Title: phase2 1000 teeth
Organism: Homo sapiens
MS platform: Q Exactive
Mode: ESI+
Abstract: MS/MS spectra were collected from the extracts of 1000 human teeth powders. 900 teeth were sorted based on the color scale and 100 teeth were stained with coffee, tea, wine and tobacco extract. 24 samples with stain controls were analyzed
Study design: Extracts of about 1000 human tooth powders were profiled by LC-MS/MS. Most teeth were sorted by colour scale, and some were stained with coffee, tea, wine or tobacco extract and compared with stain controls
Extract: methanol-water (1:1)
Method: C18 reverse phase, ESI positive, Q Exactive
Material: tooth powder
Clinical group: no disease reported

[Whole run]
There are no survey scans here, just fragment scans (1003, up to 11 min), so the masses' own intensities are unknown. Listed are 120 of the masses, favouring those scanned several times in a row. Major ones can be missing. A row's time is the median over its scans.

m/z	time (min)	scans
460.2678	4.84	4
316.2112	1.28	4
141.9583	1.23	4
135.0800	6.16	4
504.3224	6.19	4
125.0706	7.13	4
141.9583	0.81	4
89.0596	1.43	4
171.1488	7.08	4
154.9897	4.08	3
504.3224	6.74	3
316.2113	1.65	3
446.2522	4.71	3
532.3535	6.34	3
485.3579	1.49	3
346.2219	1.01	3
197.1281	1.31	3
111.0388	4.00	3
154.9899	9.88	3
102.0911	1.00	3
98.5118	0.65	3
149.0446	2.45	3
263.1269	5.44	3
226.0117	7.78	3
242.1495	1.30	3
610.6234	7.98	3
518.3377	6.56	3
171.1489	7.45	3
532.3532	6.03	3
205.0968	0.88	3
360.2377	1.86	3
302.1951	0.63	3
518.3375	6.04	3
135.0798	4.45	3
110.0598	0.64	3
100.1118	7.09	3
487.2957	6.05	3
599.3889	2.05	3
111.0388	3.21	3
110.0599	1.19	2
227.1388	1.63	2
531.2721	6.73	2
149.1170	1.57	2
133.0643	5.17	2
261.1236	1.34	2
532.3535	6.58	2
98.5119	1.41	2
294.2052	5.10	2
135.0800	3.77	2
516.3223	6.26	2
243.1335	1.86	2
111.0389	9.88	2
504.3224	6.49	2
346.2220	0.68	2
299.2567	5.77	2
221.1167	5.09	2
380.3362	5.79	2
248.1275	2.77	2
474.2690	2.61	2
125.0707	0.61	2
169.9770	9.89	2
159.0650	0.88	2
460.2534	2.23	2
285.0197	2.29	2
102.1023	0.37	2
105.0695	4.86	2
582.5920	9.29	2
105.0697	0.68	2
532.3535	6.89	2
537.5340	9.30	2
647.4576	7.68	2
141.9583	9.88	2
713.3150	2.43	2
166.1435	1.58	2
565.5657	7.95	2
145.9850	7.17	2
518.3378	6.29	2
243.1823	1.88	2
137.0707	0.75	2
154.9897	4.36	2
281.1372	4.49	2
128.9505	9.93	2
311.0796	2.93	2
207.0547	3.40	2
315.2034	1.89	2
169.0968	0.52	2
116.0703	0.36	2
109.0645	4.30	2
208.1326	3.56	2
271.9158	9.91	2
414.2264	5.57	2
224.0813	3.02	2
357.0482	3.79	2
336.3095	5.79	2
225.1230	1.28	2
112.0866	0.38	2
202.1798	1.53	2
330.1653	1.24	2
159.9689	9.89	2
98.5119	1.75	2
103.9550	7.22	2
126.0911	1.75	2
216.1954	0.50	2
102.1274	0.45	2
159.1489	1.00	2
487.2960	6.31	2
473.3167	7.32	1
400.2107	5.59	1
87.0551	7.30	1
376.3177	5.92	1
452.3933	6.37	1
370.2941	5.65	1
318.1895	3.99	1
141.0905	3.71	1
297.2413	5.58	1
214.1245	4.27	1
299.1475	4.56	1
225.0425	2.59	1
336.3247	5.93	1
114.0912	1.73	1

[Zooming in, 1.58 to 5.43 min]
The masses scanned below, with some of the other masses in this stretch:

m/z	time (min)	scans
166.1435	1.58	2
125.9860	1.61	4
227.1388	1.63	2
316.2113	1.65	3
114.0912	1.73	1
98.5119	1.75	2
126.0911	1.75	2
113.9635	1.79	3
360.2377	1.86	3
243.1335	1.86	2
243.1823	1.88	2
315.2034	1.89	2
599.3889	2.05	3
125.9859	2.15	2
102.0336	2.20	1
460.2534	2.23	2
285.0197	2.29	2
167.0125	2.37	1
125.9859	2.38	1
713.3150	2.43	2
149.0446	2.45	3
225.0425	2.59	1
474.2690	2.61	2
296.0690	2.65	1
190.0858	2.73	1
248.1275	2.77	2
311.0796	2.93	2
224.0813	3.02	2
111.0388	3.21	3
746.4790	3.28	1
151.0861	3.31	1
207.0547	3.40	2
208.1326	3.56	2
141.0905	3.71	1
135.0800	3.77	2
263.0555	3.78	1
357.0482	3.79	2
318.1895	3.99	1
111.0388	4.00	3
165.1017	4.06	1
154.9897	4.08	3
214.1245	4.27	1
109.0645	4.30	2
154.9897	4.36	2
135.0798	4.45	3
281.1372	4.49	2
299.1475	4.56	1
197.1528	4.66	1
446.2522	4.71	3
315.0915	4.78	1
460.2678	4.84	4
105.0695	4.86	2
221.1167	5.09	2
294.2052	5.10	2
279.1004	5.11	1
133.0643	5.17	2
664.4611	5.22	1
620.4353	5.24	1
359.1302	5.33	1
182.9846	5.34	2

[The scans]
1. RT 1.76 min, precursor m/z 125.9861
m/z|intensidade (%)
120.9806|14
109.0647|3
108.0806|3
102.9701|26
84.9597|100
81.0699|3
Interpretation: Reads as calcium adduct ion (CaC3H4NO2+). Confidence 0.65.

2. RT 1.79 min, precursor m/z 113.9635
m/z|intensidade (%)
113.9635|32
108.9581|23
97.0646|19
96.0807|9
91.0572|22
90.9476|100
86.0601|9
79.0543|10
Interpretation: Unassigned.

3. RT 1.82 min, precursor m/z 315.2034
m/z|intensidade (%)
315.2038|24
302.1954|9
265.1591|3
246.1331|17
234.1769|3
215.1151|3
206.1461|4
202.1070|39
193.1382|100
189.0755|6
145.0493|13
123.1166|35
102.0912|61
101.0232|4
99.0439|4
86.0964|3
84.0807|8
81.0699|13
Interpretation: Small ions: 123.1166 C9H15+, 102.0912 C5H12NO+, 84.0807 C5H10N+, 81.0699 C6H9+.

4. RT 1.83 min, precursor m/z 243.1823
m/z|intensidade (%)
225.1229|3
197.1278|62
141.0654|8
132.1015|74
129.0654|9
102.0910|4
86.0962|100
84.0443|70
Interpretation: Small ions: 141.0654 C6H9N2O2+, 129.0654 C5H9N2O2+, 86.0962 C5H12N+, 84.0443 C4H6NO+.

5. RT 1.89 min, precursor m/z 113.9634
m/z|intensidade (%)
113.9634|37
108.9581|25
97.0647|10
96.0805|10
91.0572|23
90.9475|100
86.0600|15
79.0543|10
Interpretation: No annotation.

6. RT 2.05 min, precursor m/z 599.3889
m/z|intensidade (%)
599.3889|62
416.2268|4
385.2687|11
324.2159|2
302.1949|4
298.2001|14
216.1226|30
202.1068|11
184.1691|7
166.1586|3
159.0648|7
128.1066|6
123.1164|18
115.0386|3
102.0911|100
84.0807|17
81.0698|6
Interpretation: Small ions: 123.1164 C9H15+, 84.0807 C5H10N+, 81.0698 C6H9+. Formula candidates: C31H55N2O9+, score 0.30.

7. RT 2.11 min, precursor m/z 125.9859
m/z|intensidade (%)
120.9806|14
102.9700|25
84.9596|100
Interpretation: Reads as calcium adduct ion (CaC3H4NO2+). Confidence 0.65.

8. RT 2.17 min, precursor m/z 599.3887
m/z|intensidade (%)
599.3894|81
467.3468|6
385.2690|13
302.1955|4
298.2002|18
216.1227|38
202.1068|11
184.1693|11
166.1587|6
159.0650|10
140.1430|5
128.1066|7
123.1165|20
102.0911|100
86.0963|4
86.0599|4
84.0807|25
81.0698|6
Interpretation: Small ions: 166.1587 C11H20N+, 140.1430 C9H18N+, 123.1165 C9H15+, 102.0911 C5H12NO+, 84.0807 C5H10N+, 81.0698 C6H9+. Formula candidates: C31H55N2O9+, score 0.29.

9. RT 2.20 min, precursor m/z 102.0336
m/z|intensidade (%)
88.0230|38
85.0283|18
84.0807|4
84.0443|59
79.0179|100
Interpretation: Unknown.

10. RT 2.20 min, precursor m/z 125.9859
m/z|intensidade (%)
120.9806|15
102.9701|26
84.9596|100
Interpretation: Reads as calcium adduct ion (CaC3H4NO2+). Confidence 0.65.

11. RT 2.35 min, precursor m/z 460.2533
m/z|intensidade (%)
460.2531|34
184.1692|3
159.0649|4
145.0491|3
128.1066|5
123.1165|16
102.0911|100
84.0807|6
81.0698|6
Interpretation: Tentative composition C22H38NO9+. A better scan would help confirm this. Confidence 0.75.
Assigned peaks:
81.0698 C6H9+
84.0807 C5H10N+
102.0911 C5H12NO+
123.1165 C9H15+
128.1066 C7H14NO+
159.0649 C7H11O4+
460.2531 precursor

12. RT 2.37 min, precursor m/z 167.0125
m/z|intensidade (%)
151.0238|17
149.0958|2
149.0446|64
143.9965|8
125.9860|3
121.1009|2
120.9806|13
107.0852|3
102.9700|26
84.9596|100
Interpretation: Reads as calcium adduct ion (CaC5H7N2O2+). Confidence 0.51.

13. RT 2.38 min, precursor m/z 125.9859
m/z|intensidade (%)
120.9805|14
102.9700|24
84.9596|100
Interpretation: Reads as calcium adduct ion (CaC3H4NO2+). Confidence 0.65.

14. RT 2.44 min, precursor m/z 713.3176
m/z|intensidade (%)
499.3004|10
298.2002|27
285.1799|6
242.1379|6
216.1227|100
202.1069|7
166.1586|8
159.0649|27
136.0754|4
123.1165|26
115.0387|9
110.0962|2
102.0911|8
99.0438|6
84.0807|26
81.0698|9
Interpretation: Small ions: 166.1586 C11H20N+, 123.1165 C9H15+, 115.0387 C5H7O3+, 84.0807 C5H10N+, 81.0698 C6H9+. Formula candidates: C26H53N2O20+, score 0.09.

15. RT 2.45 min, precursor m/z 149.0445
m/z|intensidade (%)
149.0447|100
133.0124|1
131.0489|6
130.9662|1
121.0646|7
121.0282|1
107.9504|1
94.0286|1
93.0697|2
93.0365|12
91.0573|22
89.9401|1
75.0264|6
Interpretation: Tentative composition C6H5N4O+. This ion alone may not settle the call.

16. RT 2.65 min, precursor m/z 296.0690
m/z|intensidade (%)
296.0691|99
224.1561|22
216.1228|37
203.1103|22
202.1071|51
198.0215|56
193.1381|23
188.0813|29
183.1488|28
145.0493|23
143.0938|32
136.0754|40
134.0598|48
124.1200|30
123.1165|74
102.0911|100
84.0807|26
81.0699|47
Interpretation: Ion formula C12H14N3O4S+; adduct and structure open.

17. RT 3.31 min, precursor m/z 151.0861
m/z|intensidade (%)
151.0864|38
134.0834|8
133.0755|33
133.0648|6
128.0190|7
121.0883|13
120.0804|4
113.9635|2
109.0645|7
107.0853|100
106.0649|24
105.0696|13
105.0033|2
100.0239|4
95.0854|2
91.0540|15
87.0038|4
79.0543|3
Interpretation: Ion C8H11N2O+, likely [M+H]+ of C8H10N2O; structure open.

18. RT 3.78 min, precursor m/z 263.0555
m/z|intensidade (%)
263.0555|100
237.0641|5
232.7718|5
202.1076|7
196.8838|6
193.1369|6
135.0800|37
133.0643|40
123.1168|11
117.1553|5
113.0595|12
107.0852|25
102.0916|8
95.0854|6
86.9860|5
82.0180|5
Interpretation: Small ions: 102.0916 C5H12NO+.

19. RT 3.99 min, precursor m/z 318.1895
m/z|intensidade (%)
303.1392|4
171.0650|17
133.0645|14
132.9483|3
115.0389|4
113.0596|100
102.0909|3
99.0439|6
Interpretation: Tentative composition C15H28NO6+. Confidence 0.85.
Assigned peaks:
99.0439 C5H7O2+
113.0596 C6H9O2+
133.0645 C9H9O+
171.0650 C8H11O4+

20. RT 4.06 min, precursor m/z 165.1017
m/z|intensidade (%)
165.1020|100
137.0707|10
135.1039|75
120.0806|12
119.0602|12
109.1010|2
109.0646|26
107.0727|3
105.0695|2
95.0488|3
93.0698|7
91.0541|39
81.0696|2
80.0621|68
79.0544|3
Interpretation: Ion formula C9H13N2O+; adduct and structure open. Confidence 1.00. Class: Benzene and substituted derivatives.
Assigned peaks:
79.0544 C6H7+ (loss of C3H6N2O)
91.0541 C7H7+ (loss of C2H6N2O)
93.0698 C7H9+ (loss of C2H4N2O)
95.0488 C6H7O+ (loss of C3H6N2)
109.0646 C7H9O+ (loss of C2H4N2)
119.0602 C7H7N2+ (loss of C2H6O)
120.0806 C8H10N+ (loss of CH3NO)
137.0707 C7H9N2O+ (loss of C2H4)
165.1020 precursor

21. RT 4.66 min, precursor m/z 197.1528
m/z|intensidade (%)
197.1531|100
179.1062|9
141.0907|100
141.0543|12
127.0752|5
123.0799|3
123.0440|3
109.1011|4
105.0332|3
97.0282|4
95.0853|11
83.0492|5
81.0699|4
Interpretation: Ion C12H21O2+, likely [M+H]+ of C12H20O2; structure open. Confidence 0.89.
Assigned peaks:
83.0492 C5H7O+
95.0853 C7H11+
127.0752 C7H11O2+ (loss of C5H10)
141.0907 C8H13O2+ (loss of C4H8)
197.1531 precursor

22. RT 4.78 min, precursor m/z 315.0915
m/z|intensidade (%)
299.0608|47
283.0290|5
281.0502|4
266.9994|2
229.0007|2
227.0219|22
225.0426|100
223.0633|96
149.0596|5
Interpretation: Reads as siloxane background ion. Confidence 0.95.

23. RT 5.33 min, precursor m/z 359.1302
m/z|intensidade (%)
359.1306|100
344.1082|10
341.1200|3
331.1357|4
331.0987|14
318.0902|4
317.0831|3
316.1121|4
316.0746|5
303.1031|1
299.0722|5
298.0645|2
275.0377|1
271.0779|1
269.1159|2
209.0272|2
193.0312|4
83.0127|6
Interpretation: Mass differences fit H2O to 341.1200, CO to 331.1357, C2H4 to 331.0987, C3H6 to 317.0831. Formula candidates: C20H23O4S+, score 0.60; C14H24NaO9+, score 0.39. Assuming C20H23O4S+: fragments: 341.1200 C20H21O3S+, 331.1357 C19H23O3S+, 331.0987 C18H19O4S+, 317.0831 C17H17O4S+, 303.1031 C17H19O3S+, 299.0722 C17H15O3S+, 275.0377 C14H11O4S+, 271.0779 C16H15O2S+, 269.1159 C17H17O3+, 209.0272 C10H9O3S+, 193.0312 C10H9O2S+, 83.0127 C4H3O2+.

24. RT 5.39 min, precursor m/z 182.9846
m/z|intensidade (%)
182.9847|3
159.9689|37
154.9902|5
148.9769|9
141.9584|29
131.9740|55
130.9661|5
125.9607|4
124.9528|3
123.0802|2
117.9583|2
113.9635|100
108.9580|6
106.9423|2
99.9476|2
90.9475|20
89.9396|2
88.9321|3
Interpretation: Reads as iron adduct ion (FeC5H7N2O2+). Confidence 0.91.

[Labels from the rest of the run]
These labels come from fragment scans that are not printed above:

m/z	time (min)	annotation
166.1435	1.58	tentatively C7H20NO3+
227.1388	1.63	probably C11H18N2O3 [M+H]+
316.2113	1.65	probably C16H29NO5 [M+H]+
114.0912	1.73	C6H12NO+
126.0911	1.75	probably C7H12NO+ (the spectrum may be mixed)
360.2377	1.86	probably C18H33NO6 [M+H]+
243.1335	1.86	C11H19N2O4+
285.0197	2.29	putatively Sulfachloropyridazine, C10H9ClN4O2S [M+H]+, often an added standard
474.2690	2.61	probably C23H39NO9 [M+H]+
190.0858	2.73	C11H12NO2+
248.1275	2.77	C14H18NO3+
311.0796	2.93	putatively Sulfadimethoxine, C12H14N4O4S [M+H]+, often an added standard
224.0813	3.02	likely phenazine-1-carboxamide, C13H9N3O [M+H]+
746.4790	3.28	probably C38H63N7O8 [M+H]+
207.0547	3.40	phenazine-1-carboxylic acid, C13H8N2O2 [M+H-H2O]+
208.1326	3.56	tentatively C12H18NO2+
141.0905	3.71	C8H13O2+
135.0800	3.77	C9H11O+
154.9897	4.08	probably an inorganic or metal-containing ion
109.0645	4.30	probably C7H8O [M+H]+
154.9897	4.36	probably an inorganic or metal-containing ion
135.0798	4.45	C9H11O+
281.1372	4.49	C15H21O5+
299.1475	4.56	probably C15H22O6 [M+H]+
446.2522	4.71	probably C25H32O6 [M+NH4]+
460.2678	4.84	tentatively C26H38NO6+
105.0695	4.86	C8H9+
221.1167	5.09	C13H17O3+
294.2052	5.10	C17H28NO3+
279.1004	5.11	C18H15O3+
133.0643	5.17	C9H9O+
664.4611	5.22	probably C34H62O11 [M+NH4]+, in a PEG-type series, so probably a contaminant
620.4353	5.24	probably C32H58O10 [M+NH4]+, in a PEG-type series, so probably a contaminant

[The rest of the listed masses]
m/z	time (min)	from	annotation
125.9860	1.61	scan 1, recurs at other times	probably a calcium adduct ion (perhaps background, or a peak's tail)
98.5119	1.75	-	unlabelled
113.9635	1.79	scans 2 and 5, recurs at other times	unlabelled (perhaps background, or a peak's tail)
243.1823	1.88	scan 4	unlabelled
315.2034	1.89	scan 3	unlabelled
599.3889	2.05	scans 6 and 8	unlabelled
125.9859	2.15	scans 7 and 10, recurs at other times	probably a calcium adduct ion (perhaps background, or a peak's tail)
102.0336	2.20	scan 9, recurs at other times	unlabelled (perhaps background, or a peak's tail)
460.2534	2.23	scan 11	tentatively C22H38NO9+
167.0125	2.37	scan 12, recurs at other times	probably a calcium adduct ion (perhaps background, or a peak's tail)
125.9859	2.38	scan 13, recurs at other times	probably a calcium adduct ion (perhaps background, or a peak's tail)
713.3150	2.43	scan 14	unlabelled
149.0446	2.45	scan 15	tentatively C6H5N4O+
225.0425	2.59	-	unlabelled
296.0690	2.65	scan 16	probably C12H14N3O4S+
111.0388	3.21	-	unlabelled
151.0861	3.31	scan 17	probably C8H10N2O [M+H]+
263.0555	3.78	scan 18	unlabelled
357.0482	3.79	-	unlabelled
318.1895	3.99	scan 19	tentatively C15H28NO6+
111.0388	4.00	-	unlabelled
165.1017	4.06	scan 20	C9H13N2O+
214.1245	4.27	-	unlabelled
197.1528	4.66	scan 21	probably C12H20O2 [M+H]+
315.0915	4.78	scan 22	probably a siloxane background ion
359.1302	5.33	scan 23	unlabelled
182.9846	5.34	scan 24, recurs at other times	probably an iron adduct ion (perhaps background, or a peak's tail)